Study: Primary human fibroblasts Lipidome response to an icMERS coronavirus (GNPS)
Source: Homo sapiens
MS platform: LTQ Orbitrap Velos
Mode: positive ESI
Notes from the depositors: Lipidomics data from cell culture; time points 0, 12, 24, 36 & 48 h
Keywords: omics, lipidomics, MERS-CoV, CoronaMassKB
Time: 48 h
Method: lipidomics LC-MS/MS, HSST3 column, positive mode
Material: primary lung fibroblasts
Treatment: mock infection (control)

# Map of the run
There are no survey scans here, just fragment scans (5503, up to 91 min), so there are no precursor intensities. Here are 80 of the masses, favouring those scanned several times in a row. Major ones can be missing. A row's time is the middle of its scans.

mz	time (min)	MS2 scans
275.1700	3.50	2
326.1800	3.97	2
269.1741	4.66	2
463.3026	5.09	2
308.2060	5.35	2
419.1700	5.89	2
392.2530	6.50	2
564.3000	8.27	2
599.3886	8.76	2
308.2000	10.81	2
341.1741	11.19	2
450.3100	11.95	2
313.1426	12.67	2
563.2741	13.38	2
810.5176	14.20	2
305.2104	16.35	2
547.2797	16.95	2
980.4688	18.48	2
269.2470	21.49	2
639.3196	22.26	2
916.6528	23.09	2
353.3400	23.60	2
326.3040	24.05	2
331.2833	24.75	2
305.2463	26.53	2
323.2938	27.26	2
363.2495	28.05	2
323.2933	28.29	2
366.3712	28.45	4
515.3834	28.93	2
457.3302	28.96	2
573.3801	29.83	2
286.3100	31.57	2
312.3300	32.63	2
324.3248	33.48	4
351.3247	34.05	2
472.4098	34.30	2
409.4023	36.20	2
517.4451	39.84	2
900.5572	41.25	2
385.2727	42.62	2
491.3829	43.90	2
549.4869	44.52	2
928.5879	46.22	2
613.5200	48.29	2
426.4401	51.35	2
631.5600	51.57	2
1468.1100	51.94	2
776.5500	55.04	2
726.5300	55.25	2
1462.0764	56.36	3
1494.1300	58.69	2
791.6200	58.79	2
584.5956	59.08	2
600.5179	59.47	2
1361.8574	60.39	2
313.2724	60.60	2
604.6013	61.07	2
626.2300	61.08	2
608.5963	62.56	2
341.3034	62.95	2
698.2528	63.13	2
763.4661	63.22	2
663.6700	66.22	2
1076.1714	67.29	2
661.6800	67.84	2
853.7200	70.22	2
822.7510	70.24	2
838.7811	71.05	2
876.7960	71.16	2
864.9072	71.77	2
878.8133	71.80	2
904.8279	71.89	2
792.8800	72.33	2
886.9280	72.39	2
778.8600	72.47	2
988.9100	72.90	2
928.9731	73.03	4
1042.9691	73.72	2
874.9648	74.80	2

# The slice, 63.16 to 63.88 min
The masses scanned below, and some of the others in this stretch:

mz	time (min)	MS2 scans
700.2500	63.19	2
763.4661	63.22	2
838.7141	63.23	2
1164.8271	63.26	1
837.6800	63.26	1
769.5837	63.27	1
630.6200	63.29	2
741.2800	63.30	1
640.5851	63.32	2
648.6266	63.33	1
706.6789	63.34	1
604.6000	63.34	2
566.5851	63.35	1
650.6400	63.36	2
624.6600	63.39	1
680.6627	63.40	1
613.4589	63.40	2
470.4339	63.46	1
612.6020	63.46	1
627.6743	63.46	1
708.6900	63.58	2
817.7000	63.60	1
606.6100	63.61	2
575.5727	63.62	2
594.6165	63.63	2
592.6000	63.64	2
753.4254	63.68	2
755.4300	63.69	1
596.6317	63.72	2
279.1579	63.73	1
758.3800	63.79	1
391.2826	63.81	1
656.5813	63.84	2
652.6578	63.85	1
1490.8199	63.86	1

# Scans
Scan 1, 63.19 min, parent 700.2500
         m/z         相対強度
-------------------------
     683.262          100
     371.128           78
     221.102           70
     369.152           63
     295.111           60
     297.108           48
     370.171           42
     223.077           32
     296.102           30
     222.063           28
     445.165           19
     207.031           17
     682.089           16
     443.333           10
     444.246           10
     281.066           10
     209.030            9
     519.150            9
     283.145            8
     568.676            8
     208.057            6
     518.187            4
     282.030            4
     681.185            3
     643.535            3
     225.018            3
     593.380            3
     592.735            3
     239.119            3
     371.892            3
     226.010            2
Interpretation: Reads as siloxane background ion. This scan alone may not settle the call.

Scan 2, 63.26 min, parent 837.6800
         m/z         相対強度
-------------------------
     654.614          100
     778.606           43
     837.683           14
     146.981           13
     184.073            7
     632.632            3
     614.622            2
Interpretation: Precursor loses C3H9N to 778.606. Likely the lipid SM 42:1;O2 (C47H95N2O6P, [M+Na]+).

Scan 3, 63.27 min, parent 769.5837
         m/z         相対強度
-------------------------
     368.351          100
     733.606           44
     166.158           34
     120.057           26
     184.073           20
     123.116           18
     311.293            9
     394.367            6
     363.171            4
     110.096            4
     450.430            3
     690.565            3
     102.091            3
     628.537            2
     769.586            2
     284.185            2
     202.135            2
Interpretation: Precursor loses HCl to 733.606. Low-mass fragments fit 166.158 C11H20N+, 123.116 C9H15+. Formula: undetermined. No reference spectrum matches.

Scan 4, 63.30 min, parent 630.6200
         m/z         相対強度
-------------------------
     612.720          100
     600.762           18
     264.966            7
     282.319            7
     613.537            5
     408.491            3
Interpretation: Ion formula C42H80NO2+; adduct and structure open. This scan alone may not settle the call. Much of the strong signal is not assigned to this ion.

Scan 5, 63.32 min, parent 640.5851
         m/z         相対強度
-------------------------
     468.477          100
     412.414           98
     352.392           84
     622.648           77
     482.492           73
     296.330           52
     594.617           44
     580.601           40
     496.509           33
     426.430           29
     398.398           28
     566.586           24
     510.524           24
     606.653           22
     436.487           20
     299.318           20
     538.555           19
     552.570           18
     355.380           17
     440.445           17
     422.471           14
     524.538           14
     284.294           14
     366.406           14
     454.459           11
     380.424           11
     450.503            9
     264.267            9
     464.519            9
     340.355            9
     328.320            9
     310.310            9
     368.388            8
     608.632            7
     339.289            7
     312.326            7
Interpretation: Ion formula C39H78NO5+; adduct and structure open. Class: Glycerolipids.

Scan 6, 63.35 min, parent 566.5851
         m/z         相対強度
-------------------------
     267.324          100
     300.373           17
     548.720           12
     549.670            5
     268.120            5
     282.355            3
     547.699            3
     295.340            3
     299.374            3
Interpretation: Ion formula probably C37H76NO2+. Much of the strong signal is not assigned to this ion.

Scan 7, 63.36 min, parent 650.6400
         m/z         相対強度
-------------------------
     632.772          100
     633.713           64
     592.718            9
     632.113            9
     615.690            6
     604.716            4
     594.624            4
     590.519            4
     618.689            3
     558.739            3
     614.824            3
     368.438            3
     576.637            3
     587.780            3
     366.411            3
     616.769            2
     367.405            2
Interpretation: Reads as inorganic or metal-containing ion.

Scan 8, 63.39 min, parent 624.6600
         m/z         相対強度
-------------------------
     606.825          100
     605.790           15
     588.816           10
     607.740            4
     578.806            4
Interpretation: Reads as inorganic or metal-containing ion.

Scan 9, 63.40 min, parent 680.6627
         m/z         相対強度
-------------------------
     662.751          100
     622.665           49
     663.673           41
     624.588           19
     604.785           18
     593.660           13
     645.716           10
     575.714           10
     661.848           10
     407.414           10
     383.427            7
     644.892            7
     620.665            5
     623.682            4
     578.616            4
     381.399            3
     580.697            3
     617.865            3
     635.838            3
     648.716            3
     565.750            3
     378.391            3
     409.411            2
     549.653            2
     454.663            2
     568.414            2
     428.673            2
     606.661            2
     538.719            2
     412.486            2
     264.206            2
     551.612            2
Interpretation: Reads as inorganic or metal-containing ion.

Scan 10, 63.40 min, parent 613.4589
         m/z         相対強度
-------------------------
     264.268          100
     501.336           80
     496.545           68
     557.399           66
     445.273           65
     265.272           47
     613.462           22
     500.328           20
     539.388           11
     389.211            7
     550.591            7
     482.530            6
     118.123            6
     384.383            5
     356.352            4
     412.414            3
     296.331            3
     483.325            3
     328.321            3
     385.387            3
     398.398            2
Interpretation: Precursor loses C4H8 to 557.399. Low-mass fragments fit 118.123 C6H16NO+. Formula: undetermined. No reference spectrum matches.

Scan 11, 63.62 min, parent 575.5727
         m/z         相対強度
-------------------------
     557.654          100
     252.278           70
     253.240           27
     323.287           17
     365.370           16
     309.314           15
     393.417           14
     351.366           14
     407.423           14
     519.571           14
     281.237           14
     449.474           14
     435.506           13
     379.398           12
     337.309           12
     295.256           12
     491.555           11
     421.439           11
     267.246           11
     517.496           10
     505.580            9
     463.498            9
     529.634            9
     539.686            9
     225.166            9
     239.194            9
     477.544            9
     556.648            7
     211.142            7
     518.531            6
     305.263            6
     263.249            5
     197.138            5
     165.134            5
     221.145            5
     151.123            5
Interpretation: Ion formula C39H75O2+; adduct and structure open. This ion alone may not settle the call. Much of the strong signal is not assigned to this ion.

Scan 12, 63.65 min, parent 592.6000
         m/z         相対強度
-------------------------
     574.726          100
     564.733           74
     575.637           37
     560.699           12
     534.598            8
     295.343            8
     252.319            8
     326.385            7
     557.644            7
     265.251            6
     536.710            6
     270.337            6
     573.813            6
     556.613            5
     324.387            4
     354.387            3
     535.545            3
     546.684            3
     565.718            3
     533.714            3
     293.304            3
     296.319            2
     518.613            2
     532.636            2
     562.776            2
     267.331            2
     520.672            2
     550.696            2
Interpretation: Reads as inorganic or metal-containing ion.

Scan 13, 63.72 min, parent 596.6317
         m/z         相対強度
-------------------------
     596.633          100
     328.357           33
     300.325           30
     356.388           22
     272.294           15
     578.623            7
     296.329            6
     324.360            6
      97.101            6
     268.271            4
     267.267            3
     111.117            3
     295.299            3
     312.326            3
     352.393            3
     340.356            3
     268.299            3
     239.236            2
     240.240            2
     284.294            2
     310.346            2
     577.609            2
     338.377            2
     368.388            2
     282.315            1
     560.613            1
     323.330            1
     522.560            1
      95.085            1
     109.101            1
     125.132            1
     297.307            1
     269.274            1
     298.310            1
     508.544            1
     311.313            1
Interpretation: Assigned ions: 356.388 C23H50NO+, 328.357 C21H46NO+, 300.325 C19H42NO+, 272.294 C17H38NO+. Best formula C39H81NO2 as [M+H]+; not identified further.

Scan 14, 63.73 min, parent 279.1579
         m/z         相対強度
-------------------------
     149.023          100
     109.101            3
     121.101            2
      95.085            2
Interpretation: Tentatively Dibutyl phthalate, CCCCOC(=O)c1ccccc1C(=O)OCCCC or a related isomer (C16H22O4, [M+H]+). Class: Benzene and substituted derivatives.

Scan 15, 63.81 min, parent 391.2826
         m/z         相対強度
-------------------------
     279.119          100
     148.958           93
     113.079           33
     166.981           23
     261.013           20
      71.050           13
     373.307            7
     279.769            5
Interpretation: Ion formula probably C24H39O4+. This scan alone may not settle the call. Much of the strong signal is not assigned to this ion.

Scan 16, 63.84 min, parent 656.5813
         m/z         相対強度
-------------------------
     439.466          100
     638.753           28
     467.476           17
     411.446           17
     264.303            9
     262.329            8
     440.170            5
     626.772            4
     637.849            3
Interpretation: Ion formula probably C39H78NO6+. This scan alone may not settle the call. Much of the strong signal is not assigned to this ion.

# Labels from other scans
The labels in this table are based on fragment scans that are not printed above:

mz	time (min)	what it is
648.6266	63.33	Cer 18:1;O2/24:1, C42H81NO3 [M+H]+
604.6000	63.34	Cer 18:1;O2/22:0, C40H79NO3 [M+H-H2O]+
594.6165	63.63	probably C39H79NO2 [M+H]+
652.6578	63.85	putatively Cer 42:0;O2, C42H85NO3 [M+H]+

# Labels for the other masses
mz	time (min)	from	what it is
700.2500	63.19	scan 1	probably a siloxane background ion
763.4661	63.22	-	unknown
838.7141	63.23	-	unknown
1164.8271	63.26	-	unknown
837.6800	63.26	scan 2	likely SM 42:1;O2, C47H95N2O6P [M+Na]+
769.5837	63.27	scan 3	unknown
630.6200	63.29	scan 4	probably C42H80NO2+ (the spectrum may be mixed)
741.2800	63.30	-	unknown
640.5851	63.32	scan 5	C39H78NO5+
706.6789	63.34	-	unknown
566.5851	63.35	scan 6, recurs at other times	tentatively C37H76NO2+ (the spectrum may be mixed) (perhaps background, or a peak's tail)
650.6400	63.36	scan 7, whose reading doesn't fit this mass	unknown
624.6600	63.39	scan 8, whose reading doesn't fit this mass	unknown
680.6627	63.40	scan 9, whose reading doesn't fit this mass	unknown
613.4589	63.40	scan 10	unknown
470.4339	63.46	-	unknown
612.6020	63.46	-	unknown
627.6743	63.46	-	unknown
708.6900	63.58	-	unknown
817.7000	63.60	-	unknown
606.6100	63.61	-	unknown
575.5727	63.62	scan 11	probably C39H75O2+ (the spectrum may be mixed)
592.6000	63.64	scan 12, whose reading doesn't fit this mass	unknown
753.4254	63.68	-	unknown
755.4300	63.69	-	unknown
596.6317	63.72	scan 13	probably C39H81NO2 [M+H]+
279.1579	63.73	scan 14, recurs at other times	tentatively Dibutyl phthalate or an isomer, C16H22O4 [M+H]+, usually a lab contaminant (perhaps background, or a peak's tail)
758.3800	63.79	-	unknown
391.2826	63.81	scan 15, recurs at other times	tentatively C24H39O4+ (the spectrum may be mixed) (perhaps background, or a peak's tail)
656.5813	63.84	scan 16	tentatively C39H78NO6+ (the spectrum may be mixed)
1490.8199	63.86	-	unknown